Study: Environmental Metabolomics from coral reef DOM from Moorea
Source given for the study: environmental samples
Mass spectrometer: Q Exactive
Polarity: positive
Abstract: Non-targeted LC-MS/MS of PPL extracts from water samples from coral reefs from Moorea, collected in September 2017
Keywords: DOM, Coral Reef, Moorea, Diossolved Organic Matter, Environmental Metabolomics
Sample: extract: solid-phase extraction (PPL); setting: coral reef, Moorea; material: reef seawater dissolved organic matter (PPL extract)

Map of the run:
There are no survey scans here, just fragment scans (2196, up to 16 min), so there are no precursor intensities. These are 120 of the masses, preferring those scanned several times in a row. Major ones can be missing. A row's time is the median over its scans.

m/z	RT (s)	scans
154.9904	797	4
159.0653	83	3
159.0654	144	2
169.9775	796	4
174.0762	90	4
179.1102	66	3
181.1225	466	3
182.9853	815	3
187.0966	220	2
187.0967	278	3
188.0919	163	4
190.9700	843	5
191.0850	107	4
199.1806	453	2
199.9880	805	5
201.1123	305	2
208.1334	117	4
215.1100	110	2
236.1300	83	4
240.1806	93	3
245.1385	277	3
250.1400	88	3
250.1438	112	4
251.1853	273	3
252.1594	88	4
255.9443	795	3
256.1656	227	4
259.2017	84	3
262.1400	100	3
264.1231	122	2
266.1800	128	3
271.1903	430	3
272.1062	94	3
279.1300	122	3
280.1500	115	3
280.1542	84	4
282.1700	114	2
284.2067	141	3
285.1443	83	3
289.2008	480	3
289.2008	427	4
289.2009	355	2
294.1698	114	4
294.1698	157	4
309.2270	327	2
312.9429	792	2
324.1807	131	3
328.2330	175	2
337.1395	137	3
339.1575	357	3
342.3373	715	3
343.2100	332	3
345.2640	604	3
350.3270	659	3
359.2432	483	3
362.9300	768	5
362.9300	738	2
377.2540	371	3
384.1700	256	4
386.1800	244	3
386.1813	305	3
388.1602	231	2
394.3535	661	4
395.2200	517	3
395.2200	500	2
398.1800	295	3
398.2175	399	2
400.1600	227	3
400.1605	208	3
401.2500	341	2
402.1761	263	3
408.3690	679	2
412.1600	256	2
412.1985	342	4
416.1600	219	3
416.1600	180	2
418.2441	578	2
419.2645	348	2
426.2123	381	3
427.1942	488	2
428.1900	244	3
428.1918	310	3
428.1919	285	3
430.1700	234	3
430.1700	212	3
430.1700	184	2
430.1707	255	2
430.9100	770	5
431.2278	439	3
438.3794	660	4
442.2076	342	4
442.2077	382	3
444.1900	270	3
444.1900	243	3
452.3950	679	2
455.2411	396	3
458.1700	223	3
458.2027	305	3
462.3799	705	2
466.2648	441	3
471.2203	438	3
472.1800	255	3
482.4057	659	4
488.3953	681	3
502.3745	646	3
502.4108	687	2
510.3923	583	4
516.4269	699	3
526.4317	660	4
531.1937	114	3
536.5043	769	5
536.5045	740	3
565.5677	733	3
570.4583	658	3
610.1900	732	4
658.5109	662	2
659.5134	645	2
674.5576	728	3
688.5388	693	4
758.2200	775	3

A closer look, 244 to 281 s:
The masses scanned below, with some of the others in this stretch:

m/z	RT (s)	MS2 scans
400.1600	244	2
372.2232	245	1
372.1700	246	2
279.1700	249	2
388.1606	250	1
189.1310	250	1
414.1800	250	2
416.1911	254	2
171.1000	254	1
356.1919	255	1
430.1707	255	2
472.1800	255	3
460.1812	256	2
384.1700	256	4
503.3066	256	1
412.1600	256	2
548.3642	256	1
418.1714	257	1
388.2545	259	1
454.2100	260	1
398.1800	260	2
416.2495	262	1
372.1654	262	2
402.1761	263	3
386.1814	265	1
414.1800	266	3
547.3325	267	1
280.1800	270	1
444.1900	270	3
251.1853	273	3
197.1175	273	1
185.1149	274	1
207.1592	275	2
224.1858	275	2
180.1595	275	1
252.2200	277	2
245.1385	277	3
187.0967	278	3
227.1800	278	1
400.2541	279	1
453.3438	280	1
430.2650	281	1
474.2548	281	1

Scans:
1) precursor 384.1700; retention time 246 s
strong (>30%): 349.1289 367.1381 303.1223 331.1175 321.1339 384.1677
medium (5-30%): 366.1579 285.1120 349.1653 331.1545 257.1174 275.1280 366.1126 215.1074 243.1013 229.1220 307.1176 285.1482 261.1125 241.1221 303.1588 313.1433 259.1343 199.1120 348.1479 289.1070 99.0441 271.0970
Likely metal adduct ion.

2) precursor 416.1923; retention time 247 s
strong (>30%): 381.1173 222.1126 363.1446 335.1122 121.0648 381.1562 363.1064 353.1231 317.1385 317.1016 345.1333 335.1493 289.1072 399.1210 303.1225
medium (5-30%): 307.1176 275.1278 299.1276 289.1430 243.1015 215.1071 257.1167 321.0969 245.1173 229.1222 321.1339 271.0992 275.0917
Ion formula probably C19H30NO9+. This scan alone may not settle the call.
Peak assignments: m/z 121.0648 C8H9O+; m/z 215.1071 C14H15O2+; m/z 222.1126 C12H16NO3+; m/z 257.1167 C16H17O3+; m/z 275.1278 C16H19O4+; m/z 289.1072 C16H17O5+; m/z 289.1430 C17H21O4+; m/z 299.1276 C18H19O4+; m/z 303.1225 C17H19O5+; m/z 307.1176 C16H19O6+; m/z 317.1016 C17H17O6+; m/z 317.1385 C18H21O5+; m/z 321.0969 C16H17O7+; m/z 321.1339 C17H21O6+; m/z 335.1122 C17H19O7+; m/z 335.1493 C18H23O6+; m/z 345.1333 C19H21O6+; m/z 353.1231 C17H21O8+; m/z 363.1446 C19H23O7+ (loss of 2 H2O + NH3)

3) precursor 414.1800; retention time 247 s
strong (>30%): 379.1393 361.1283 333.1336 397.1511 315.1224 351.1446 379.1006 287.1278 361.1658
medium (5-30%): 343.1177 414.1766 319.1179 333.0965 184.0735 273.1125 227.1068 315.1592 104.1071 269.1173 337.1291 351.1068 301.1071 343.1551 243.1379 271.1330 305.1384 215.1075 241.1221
Likely metal adduct ion.

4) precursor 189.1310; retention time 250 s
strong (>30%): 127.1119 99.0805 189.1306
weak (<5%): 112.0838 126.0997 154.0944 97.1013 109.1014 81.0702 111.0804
C10H21OS+; most likely C10H21OS as [M]+. No structure assigned.
Peak assignments: m/z 99.0805 C6H11O+ (loss of C4H10S); m/z 127.1119 C8H15O+ (loss of C2H6S); m/z 189.1306 precursor
Ranked candidates for C10H21OS [M]+: 15% CCCCCC(=O)CC[S+](C)C (in silico); 85% something else

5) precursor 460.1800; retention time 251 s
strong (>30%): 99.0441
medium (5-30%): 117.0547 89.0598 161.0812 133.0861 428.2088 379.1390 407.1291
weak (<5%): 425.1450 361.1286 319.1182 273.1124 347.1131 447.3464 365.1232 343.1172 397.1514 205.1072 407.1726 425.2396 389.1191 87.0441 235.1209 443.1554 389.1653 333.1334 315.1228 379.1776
C20H30NO11+; most likely C20H26O11 as [M+NH4]+. No structure assigned.
Peak assignments: m/z 89.0598 C4H9O2+; m/z 99.0441 C5H7O2+; m/z 117.0547 C5H9O3+; m/z 133.0861 C6H13O3+; m/z 161.0812 C7H13O4+; m/z 379.1390 C19H23O8+; m/z 425.1450 C20H25O10+ (loss of H2O + NH3)

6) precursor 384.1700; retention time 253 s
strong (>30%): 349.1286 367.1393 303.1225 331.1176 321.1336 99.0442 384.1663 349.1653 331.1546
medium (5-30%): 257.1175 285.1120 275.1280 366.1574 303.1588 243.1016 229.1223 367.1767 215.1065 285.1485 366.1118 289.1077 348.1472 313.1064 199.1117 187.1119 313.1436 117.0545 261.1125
Likely metal adduct ion.

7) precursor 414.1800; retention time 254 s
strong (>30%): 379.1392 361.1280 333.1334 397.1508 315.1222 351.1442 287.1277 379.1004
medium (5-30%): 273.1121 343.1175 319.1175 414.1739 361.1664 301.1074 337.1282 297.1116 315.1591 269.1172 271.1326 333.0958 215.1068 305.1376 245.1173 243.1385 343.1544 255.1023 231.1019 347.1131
Likely metal adduct ion.

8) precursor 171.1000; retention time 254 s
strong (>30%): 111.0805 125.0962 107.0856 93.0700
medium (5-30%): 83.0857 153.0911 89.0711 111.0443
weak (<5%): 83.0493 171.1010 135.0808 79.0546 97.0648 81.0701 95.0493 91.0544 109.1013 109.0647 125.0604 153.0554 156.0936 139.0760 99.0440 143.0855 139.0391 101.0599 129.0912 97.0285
Fragments with one fitting formula: 153.0911 C9H13O2+, 125.0962 C8H13O+, 111.0805 C7H11O+, 111.0443 C6H7O2+, 107.0856 C8H11+, 93.0700 C7H9+, 83.0857 C6H11+.

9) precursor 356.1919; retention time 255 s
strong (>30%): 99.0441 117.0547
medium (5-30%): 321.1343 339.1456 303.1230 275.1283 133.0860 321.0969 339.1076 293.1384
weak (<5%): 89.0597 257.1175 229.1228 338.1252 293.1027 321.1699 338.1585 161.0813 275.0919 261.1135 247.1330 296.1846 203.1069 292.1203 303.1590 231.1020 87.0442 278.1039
Ion formula probably C14H30NO9+.
Peak assignments: m/z 89.0597 C4H9O2+; m/z 99.0441 C5H7O2+; m/z 117.0547 C5H9O3+; m/z 133.0860 C6H13O3+

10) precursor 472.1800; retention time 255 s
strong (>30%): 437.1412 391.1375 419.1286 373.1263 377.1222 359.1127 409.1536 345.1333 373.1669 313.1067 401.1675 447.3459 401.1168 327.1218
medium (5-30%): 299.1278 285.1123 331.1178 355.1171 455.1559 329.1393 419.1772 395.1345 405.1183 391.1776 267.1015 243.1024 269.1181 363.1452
The ion is C21H30NO11+.

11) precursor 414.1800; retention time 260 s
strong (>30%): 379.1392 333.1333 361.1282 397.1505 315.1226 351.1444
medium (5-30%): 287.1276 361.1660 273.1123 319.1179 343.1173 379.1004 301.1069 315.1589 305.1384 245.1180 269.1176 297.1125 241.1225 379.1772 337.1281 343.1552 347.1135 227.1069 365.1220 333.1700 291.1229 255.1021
Likely metal adduct ion.

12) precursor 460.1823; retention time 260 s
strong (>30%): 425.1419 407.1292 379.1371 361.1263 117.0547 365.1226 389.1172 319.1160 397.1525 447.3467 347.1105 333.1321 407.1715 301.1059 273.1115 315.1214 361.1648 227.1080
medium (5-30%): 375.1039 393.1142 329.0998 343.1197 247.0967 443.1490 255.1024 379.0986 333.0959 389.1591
The ion is C20H30NO11+. This scan alone may not settle the call.

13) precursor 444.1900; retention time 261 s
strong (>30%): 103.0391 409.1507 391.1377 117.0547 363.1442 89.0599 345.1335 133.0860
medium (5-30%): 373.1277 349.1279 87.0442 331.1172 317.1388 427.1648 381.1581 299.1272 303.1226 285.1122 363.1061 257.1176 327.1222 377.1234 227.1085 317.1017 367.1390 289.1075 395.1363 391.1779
Fragments with one fitting formula: 133.0860 C6H13O3+, 117.0547 C5H9O3+, 103.0391 C4H7O3+, 89.0599 C4H9O2+, 87.0442 C4H7O2+. Often a marker: 133.0860 (polyethylene glycol unit), 89.0599 (polyethylene glycol unit); isomers are possible.

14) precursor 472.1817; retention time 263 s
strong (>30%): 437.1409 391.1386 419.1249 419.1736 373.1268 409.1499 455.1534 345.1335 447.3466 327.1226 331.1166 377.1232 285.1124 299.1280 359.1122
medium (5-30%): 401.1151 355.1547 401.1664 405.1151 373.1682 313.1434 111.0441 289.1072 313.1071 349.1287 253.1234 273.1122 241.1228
C21H30NO11+; most likely C21H26O11 as [M+NH4]+. No structure assigned.
Peak assignments: m/z 111.0441 C6H7O2+; m/z 241.1228 C16H17O2+; m/z 253.1234 C17H17O2+; m/z 273.1122 C16H17O4+; m/z 289.1072 C16H17O5+; m/z 299.1280 C18H19O4+; m/z 313.1071 C18H17O5+; m/z 313.1434 C19H21O4+; m/z 327.1226 C19H19O5+; m/z 345.1335 C19H21O6+; m/z 349.1287 C18H21O7+; m/z 359.1122 C19H19O7+; m/z 377.1232 C19H21O8+; m/z 391.1386 C20H23O8+; m/z 409.1499 C20H25O9+ (loss of CH5NO2)

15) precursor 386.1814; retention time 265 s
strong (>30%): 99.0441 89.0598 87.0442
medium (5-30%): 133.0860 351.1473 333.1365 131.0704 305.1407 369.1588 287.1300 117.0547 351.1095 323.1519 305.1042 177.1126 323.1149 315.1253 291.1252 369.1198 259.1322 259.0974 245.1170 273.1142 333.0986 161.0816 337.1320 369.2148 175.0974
C18H28NO8+; most likely C18H24O8 as [M+NH4]+. No structure assigned. This scan alone may not settle the call.
Peak assignments: m/z 87.0442 C4H7O2+; m/z 89.0598 C4H9O2+; m/z 99.0441 C5H7O2+; m/z 117.0547 C5H9O3+; m/z 131.0704 C6H11O3+; m/z 133.0860 C6H13O3+; m/z 161.0816 C7H13O4+; m/z 175.0974 C8H15O4+; m/z 177.1126 C8H17O4+; m/z 245.1170 C15H17O3+; m/z 259.0974 C15H15O4+; m/z 259.1322 C16H19O3+

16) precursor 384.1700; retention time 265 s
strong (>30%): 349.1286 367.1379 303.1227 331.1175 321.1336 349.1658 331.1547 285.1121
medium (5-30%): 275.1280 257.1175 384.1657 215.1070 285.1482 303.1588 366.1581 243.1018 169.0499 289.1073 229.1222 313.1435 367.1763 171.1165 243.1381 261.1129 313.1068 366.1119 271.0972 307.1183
Likely metal adduct ion.

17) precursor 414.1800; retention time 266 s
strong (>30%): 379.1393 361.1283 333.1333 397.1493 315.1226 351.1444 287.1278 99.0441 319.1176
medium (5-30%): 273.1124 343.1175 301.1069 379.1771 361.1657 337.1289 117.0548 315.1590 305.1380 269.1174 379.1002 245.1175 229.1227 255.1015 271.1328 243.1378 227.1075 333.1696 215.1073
Likely metal adduct ion.

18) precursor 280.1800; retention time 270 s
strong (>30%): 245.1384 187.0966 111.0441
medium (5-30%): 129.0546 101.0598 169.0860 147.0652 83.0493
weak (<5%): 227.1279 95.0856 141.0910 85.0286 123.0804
Fragments with one fitting formula: 101.0598 C5H9O2+.

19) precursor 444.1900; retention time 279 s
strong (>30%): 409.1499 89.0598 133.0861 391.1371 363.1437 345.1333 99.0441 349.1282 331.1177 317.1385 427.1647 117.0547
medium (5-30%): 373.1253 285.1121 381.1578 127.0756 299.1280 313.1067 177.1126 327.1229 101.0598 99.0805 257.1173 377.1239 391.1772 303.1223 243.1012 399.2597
Fragments with one fitting formula: 133.0861 C6H13O3+, 127.0756 C7H11O2+, 117.0547 C5H9O3+, 101.0598 C5H9O2+, 99.0805 C6H11O+, 99.0441 C5H7O2+, 89.0598 C4H9O2+. Often a marker: 133.0861 (polyethylene glycol unit), 89.0598 (polyethylene glycol unit); isomers are possible.

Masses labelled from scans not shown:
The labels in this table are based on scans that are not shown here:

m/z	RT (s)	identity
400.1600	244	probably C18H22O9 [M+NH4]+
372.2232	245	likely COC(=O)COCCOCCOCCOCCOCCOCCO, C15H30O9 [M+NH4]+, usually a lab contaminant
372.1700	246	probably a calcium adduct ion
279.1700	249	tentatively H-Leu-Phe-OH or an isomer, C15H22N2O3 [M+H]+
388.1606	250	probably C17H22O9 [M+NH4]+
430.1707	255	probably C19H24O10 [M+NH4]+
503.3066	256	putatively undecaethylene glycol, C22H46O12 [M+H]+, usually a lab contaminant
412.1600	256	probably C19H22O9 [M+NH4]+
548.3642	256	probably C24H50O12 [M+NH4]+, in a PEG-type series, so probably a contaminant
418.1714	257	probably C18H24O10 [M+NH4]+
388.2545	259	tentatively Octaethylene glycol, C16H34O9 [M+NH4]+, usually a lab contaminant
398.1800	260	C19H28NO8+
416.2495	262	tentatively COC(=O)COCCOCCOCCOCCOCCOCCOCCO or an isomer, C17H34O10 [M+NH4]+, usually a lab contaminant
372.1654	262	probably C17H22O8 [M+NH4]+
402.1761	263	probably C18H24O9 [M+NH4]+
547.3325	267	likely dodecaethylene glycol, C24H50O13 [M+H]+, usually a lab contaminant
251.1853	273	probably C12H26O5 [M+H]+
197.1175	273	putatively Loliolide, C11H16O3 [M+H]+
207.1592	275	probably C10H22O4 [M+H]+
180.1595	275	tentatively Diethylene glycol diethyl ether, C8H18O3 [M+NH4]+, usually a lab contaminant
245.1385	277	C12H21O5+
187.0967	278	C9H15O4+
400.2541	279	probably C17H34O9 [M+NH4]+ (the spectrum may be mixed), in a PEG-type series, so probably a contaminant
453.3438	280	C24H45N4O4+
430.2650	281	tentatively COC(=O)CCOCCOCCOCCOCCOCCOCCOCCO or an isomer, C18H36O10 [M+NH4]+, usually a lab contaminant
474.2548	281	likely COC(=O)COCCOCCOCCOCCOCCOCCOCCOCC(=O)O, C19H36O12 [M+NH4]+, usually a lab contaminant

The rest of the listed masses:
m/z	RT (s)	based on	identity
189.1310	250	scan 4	probably C10H21OS [M]+
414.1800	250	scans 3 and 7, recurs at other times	probably a metal adduct ion (perhaps background, or a peak's tail)
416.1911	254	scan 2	tentatively C19H30NO9+
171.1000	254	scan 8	no label
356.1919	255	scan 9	tentatively C14H30NO9+
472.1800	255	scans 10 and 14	probably C21H26O11 [M+NH4]+
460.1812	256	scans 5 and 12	probably C20H26O11 [M+NH4]+
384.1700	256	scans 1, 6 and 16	probably a metal adduct ion
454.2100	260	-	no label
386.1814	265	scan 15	probably C18H24O8 [M+NH4]+
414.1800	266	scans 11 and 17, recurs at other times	probably a metal adduct ion (perhaps background, or a peak's tail)
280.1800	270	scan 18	no label
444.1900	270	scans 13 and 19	no label
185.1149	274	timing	probably [M+Na]+ of the molecule that gives 180.1595 (tentatively Diethylene glycol diethyl ether), usually a lab contaminant
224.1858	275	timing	probably [M+NH4]+ of the molecule that gives 207.1592 (C10H22O4)
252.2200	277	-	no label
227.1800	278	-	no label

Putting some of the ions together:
- At 275 s, 2 masses probably come from one molecule, C10H22O4: 207.1592 [M+H]+ and 224.1858 [M+NH4]+.
- At 275 s, 2 masses probably come from one molecule, tentatively Diethylene glycol diethyl ether (C8H18O3), usually a lab contaminant: 180.1595 [M+NH4]+ and 185.1149 [M+Na]+.